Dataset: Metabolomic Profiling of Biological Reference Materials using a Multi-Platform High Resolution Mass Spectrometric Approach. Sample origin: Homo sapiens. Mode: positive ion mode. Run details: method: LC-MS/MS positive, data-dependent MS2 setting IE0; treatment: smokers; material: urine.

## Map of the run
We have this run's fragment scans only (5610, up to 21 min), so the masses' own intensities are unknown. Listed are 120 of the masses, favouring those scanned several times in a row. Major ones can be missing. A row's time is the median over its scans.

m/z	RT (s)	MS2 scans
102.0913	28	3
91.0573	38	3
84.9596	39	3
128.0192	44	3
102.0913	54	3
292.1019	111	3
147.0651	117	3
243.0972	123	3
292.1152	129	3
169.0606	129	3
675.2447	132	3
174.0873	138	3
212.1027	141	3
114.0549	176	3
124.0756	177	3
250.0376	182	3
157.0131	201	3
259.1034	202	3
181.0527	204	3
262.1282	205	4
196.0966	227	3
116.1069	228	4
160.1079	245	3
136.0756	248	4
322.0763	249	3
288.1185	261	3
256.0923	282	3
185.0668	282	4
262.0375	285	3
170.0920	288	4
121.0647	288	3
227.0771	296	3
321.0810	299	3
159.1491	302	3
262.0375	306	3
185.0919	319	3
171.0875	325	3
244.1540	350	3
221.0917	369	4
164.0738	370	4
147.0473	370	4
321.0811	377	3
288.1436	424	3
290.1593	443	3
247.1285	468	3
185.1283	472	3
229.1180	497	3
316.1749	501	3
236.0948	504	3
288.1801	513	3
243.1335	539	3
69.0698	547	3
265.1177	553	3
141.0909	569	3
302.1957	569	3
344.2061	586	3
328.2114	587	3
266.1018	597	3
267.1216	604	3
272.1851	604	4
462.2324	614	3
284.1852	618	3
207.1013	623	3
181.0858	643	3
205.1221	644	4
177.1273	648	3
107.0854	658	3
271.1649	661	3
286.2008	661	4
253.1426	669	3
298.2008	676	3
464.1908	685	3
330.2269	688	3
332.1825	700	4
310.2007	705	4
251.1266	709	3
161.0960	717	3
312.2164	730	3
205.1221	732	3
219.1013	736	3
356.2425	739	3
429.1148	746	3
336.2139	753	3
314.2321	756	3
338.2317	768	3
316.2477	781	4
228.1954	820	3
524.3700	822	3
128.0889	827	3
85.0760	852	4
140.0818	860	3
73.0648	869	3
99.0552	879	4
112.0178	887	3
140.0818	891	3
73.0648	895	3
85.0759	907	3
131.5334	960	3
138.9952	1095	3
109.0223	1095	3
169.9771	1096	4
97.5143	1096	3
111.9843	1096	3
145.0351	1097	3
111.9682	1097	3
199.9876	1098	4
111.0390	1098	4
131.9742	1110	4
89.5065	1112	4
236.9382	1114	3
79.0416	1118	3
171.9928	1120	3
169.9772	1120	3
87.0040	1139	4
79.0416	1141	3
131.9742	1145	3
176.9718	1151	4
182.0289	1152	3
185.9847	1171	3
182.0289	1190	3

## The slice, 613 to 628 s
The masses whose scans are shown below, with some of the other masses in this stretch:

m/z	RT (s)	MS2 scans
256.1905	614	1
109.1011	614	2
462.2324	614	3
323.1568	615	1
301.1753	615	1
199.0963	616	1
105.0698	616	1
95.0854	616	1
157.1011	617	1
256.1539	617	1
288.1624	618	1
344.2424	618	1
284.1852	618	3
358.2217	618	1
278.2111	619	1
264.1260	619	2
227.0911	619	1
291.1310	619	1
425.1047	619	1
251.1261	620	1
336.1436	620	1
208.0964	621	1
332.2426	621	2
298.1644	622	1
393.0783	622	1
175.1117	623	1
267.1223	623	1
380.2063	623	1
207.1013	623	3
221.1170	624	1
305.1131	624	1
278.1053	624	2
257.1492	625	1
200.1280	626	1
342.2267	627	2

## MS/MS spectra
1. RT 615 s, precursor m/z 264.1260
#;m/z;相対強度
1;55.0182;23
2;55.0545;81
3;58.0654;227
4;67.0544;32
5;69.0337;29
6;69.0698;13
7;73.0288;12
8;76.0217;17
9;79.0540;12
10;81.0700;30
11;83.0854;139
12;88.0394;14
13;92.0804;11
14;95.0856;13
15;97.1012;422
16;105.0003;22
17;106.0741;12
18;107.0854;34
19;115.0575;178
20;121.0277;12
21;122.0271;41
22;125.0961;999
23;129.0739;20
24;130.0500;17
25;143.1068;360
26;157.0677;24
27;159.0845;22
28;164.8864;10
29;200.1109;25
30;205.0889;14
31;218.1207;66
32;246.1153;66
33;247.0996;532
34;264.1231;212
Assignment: C11H22NO4S+; most likely C11H21NO4S as [M+H]+. No structure assigned. Likely class: Carboxylic acids and derivatives.
Candidates for C11H21NO4S [M+H]+, with the chance of each: CCCCCC(CC(=O)O)SCC(N)C(=O)O (in silico), p=0.15 | 8-(2-amino-2-carboxyethyl)sulfanyloctanoic acid, NC(CSCCCCCCCC(=O)O)C(=O)O, p=0.04 | something else, p=0.81
Peaks: 247.0996 = C11H19O4S+ (NH3 lost) | 246.1153 = C11H20NO3S+ (H2O lost) | 218.1207 = C10H20NO2S+ (CH2O2 lost) | 143.1068 = C8H15O2+ | 125.0961 = C8H13O+ | 122.0271 = C3H8NO2S+ | 115.0575 = C6H11S+ | 97.1012 = C7H13+ | 83.0854 = C6H11+ | 58.0654 = C3H8N+ | 55.0545 = C4H7+

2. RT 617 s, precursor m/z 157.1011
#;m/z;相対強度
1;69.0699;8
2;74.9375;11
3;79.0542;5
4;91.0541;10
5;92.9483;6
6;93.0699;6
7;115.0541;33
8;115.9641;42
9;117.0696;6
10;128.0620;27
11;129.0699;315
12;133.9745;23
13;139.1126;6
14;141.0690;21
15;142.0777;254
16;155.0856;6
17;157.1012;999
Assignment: The ion is C12H13+.
Peaks: 157.1012 = C12H13+ precursor | 142.0777 = C11H10+• | 141.0690 = C11H9+ (CH4 lost) | 129.0699 = C10H9+ (C2H4 lost) | 115.0541 = C9H7+ (C3H6 lost)

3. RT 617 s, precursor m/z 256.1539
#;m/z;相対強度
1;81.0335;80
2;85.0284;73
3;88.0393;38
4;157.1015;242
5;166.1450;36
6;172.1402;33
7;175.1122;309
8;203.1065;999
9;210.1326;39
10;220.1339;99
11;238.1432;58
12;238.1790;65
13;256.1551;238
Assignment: C13H22NO4+; most likely C13H18O4 as [M+NH4]+. No structure assigned.
Peaks: 256.1551 = C13H22NO4+ precursor | 238.1432 = C13H20NO3+ (H2O lost) | 220.1339 = C13H18NO2+ (2 H2O lost) | 203.1065 = C13H15O2+ (2 H2O + NH3 lost) | 175.1122 = C12H15O+ | 157.1015 = C12H13+ | 85.0284 = C4H5O2+ | 81.0335 = C5H5O+

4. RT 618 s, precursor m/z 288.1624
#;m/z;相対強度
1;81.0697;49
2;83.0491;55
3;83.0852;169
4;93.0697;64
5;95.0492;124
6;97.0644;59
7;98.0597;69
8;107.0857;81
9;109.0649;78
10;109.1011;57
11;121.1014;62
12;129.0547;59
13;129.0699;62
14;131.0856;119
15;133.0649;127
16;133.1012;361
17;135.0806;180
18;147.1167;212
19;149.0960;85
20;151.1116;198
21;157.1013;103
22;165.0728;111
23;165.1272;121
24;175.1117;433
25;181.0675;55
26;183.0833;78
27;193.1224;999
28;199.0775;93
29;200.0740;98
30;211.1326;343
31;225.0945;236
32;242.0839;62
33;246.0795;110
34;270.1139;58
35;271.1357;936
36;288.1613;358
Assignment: Level 4: C14H26NO3S+.
Peaks: 288.1613 = C14H26NO3S+ precursor | 271.1357 = C14H23O3S+ (NH3 lost) | 225.0945 = C12H17O2S+ | 211.1326 = C12H19O3+ (C2H7NS lost) | 200.0740 = C9H14NO2S+ (C5H12O lost) | 193.1224 = C12H17O2+ | 183.0833 = C10H15OS+ | 175.1117 = C12H15O+ | 165.1272 = C11H17O+ | 157.1013 = C12H13+ | 151.1116 = C10H15O+ | 149.0960 = C10H13O+ | 147.1167 = C11H15+ | 135.0806 = C9H11O+ | 133.1012 = C10H13+ | 133.0649 = C9H9O+ | 131.0856 = C10H11+ | 129.0699 = C10H9+ | 129.0547 = C6H9O3+ | 121.1014 = C9H13+ | 109.1011 = C8H13+ | 109.0649 = C7H9O+ | 107.0857 = C8H11+ | 98.0597 = C5H8NO+ | 97.0644 = C6H9O+ | 95.0492 = C6H7O+ | 93.0697 = C7H9+ | 83.0852 = C6H11+ | 83.0491 = C5H7O+ | 81.0697 = C6H9+

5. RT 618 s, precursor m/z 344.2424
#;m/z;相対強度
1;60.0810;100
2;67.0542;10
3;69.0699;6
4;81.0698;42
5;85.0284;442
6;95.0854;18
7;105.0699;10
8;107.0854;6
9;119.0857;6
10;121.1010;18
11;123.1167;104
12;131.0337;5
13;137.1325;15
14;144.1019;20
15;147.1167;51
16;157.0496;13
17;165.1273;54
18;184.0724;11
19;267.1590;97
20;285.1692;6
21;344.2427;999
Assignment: acylcarnitine; CAR 11:1;O; C18H33NO5; [M+H]+.
Peaks: 344.2427 = C18H34NO5+ precursor | 267.1590 = C15H23O4+ | 165.1273 = C11H17O+ | 147.1167 = C11H15+ | 144.1019 = C7H14NO2+ | 123.1167 = C9H15+ | 121.1010 = C9H13+ | 95.0854 = C7H11+ | 85.0284 = C4H5O2+ | 81.0698 = C6H9+ | 60.0810 = C3H10N+

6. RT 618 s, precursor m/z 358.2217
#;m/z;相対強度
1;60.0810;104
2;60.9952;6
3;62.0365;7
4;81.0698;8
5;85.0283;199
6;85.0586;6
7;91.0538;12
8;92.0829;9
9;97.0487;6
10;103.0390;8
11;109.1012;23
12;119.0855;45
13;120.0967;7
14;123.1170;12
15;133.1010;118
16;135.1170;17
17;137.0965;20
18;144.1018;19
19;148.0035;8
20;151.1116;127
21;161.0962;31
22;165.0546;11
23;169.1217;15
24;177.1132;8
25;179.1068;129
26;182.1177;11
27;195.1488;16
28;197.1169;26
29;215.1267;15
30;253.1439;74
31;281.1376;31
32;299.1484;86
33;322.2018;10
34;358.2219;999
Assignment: acylcarnitine; CAR 11:2;O2; C18H31NO6; [M+H]+.
Peaks: 358.2219 = C18H32NO6+ precursor | 322.2018 = C18H28NO4+ (2 H2O lost) | 299.1484 = C15H23O6+ (C3H9N lost) | 281.1376 = C15H21O5+ | 253.1439 = C14H21O4+ | 215.1267 = C11H19O4+ | 197.1169 = C11H17O3+ | 182.1177 = C10H16NO2+ | 179.1068 = C11H15O2+ | 169.1217 = C10H17O2+ | 165.0546 = C9H9O3+ | 161.0962 = C11H13O+ | 151.1116 = C10H15O+ | 144.1018 = C7H14NO2+ | 137.0965 = C9H13O+ | 135.1170 = C10H15+ | 133.1010 = C10H13+ | 123.1170 = C9H15+ | 119.0855 = C9H11+ | 109.1012 = C8H13+ | 103.0390 = C4H7O3+ | 91.0538 = C7H7+ | 85.0283 = C4H5O2+ | 60.0810 = C3H10N+

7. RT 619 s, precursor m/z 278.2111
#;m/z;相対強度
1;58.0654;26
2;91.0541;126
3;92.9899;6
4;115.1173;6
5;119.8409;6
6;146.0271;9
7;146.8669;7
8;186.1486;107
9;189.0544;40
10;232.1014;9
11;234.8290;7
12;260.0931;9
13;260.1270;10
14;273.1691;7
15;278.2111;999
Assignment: Fragments with one fitting formula: 91.0541 C7H7+, 58.0654 C3H8N+. Often a marker: 91.0541 (benzyl or tropylium); isomers are possible. No confident formula. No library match.

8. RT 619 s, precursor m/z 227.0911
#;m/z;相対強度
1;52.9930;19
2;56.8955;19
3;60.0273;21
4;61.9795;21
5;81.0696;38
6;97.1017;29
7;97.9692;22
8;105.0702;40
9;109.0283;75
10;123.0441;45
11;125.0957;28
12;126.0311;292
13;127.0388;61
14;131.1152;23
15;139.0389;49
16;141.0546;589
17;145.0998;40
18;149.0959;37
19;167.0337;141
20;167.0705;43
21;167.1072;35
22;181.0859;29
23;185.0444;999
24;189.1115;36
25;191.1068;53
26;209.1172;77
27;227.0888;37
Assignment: C11H15O5+; most likely C11H14O5 as [M+H]+. No structure assigned. Likely class: Benzene and substituted derivatives.
Peaks: 227.0888 = C11H15O5+ precursor | 185.0444 = C8H9O5+ (C3H6 lost) | 167.0705 = C9H11O3+ (C2H4O2 lost) | 167.0337 = C8H7O4+ (C3H8O lost) | 141.0546 = C7H9O3+ (C4H6O2 lost) | 139.0389 = C7H7O3+ (C4H8O2 lost) | 127.0388 = C6H7O3+ | 126.0311 = C6H6O3+• | 123.0441 = C7H7O2+ | 109.0283 = C6H5O2+ | 105.0702 = C8H9+

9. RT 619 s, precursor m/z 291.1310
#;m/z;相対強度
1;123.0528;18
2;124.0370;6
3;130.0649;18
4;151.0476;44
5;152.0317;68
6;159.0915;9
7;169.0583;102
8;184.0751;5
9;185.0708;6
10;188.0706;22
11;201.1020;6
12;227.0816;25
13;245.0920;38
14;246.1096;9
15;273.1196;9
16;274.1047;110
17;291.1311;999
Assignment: C13H20N2NaO4+; most likely C13H20N2O4 as [M+Na]+. No structure assigned. Likely class: Carboxylic acids and derivatives.
Peaks: 291.1311 = C13H20N2NaO4+ precursor | 274.1047 = C13H17NNaO4+ (NH3 lost) | 246.1096 = C12H17NNaO3+ (CH3NO lost) | 201.1020 = C12H13N2O+ | 188.0706 = C11H10NO2+ | 185.0708 = C11H9N2O+ | 184.0751 = C12H10NO+ | 169.0583 = C5H10N2NaO3+ | 159.0915 = C10H11N2+ | 152.0317 = C5H7NNaO3+ | 151.0476 = C5H8N2NaO2+ | 130.0649 = C9H8N+ | 124.0370 = C4H7NNaO2+ | 123.0528 = C4H8N2NaO+

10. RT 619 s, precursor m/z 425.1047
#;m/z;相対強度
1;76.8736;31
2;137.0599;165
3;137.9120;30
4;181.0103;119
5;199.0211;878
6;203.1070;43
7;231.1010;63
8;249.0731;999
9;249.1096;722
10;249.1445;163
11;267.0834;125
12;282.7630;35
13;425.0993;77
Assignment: C17H22NaO11+; most likely C17H22O11 as [M+Na]+. No structure assigned.
Peaks: 267.0834 = C11H16NaO6+ | 249.1096 = C12H18NaO4+ | 249.0731 = C11H14NaO5+ | 231.1010 = C14H15O3+ | 203.1070 = C13H15O2+ | 199.0211 = C6H8NaO6+ | 181.0103 = C6H6NaO5+ | 137.0599 = C8H9O2+

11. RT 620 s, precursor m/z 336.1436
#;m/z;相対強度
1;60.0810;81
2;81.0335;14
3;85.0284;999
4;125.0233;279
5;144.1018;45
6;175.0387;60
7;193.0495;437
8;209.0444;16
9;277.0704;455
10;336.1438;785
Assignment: The ion is C17H22NO6+.
Peaks: 336.1438 = C17H22NO6+ precursor | 277.0704 = C14H13O6+ (C3H9N lost) | 193.0495 = C10H9O4+ | 175.0387 = C10H7O3+ | 144.1018 = C7H14NO2+ | 125.0233 = C6H5O3+ | 85.0284 = C4H5O2+ | 60.0810 = C3H10N+

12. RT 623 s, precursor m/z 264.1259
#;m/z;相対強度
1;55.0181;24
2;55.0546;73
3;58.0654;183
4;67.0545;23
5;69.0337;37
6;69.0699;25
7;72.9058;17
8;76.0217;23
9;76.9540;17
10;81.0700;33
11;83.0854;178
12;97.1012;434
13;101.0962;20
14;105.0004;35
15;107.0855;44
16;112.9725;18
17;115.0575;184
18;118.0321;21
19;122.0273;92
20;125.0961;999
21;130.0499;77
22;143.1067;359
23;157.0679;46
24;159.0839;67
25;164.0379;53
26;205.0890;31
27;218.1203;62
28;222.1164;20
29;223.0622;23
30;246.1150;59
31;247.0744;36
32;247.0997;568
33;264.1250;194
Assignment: C11H22NO4S+; most likely C11H21NO4S as [M+H]+. No structure assigned. Likely class: Carboxylic acids and derivatives.
Candidates for C11H21NO4S [M+H]+, with the chance of each: CCCCCC(CC(=O)O)SCC(N)C(=O)O (in silico), p=0.15 | 8-(2-amino-2-carboxyethyl)sulfanyloctanoic acid, NC(CSCCCCCCCC(=O)O)C(=O)O, p=0.04 | something else, p=0.81
Peaks: 264.1250 = C11H22NO4S+ precursor | 247.0997 = C11H19O4S+ (NH3 lost) | 246.1150 = C11H20NO3S+ (H2O lost) | 218.1203 = C10H20NO2S+ (CH2O2 lost) | 164.0379 = C5H10NO3S+ | 159.0839 = C8H15OS+ | 157.0679 = C8H13OS+ | 143.1067 = C8H15O2+ | 130.0499 = C5H8NO3+ | 125.0961 = C8H13O+ | 122.0273 = C3H8NO2S+ | 115.0575 = C6H11S+ | 107.0855 = C8H11+ | 97.1012 = C7H13+ | 83.0854 = C6H11+ | 58.0654 = C3H8N+ | 55.0546 = C4H7+

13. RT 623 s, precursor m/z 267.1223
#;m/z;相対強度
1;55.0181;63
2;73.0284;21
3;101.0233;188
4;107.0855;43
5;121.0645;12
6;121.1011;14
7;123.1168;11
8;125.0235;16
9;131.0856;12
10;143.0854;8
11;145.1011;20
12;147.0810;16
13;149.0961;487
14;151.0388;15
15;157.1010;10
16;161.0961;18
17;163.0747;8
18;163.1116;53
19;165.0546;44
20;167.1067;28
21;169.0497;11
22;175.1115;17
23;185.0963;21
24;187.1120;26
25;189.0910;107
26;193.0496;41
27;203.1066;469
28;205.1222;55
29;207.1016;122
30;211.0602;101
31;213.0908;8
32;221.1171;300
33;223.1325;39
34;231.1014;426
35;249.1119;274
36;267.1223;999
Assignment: Tentative composition C14H19O5+.
Peaks: 267.1223 = C14H19O5+ precursor | 249.1119 = C14H17O4+ (H2O lost) | 231.1014 = C14H15O3+ (2 H2O lost) | 223.1325 = C13H19O3+ (CO2 lost) | 221.1171 = C13H17O3+ (CH2O2 lost) | 211.0602 = C10H11O5+ (C4H8 lost) | 207.1016 = C12H15O3+ (C2H4O2 lost) | 205.1222 = C13H17O2+ (CH2O3 lost) | 203.1066 = C13H15O2+ (CH2O2 + H2O lost) | 193.0496 = C10H9O4+ (C4H10O lost) | 189.0910 = C12H13O2+ (C2H6O3 lost) | 187.1120 = C13H15O+ (CH4O4 lost) | 185.0963 = C13H13O+ | 167.1067 = C10H15O2+ | 165.0546 = C9H9O3+ | 163.1116 = C11H15O+ | 149.0961 = C10H13O+ | 145.1011 = C11H13+ | 107.0855 = C8H11+ | 101.0233 = C4H5O3+ | 73.0284 = C3H5O2+ | 55.0181 = C3H3O+

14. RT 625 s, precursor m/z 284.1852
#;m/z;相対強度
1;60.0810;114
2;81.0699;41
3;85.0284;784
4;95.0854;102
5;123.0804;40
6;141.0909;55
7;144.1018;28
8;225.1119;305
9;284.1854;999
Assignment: acylcarnitine; CAR 8:2; C15H25NO4; [M+H]+.
Peaks: 284.1854 = C15H26NO4+ precursor | 225.1119 = C12H17O4+ (C3H9N lost) | 141.0909 = C8H13O2+ | 123.0804 = C8H11O+ | 95.0854 = C7H11+ | 85.0284 = C4H5O2+ | 81.0699 = C6H9+ | 60.0810 = C3H10N+

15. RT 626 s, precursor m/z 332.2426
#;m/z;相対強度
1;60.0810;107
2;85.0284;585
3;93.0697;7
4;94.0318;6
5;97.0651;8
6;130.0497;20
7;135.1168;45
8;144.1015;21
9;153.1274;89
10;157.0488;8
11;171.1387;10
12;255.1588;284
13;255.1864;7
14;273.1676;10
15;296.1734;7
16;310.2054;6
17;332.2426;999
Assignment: [M+H]+ of CAR 10:0;O, C17H33NO5 (rule-based lipid annotation).
Peaks: 332.2426 = C17H34NO5+ precursor | 255.1588 = C14H23O4+ | 153.1274 = C10H17O+ | 135.1168 = C10H15+ | 85.0284 = C4H5O2+ | 60.0810 = C3H10N+

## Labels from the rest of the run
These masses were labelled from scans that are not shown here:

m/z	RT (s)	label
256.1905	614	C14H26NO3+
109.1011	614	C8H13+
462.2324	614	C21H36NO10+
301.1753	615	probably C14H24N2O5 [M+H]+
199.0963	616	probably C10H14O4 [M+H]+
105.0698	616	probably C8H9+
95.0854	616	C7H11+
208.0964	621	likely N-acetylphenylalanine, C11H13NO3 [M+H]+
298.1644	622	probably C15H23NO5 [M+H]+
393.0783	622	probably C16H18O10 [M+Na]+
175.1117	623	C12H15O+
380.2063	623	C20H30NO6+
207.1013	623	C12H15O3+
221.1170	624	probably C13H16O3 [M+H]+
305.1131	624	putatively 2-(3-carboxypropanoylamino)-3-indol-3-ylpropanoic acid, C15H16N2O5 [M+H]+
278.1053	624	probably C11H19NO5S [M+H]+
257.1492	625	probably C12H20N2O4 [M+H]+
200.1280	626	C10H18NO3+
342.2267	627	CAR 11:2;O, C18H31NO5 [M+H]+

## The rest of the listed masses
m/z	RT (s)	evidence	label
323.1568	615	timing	probably [M+Na]+ of the molecule that gives 301.1753 (C14H24N2O5)
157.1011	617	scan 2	C12H13+
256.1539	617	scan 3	probably C13H18O4 [M+NH4]+
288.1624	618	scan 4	C14H26NO3S+
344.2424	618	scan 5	CAR 11:1;O, C18H33NO5 [M+H]+
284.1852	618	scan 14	CAR 8:2, C15H25NO4 [M+H]+
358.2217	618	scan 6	CAR 11:2;O2, C18H31NO6 [M+H]+
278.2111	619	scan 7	not assigned
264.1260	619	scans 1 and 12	probably C11H21NO4S [M+H]+
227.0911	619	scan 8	probably C11H14O5 [M+H]+
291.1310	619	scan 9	probably C13H20N2O4 [M+Na]+
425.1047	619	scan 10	probably C17H22O11 [M+Na]+
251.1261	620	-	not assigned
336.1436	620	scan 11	C17H22NO6+
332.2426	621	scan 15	CAR 10:0;O, C17H33NO5 [M+H]+
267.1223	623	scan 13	tentatively C14H19O5+

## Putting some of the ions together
- At 615 s, 2 masses probably come from one molecule, C14H24N2O5: 301.1753 [M+H]+ and 323.1568 [M+Na]+.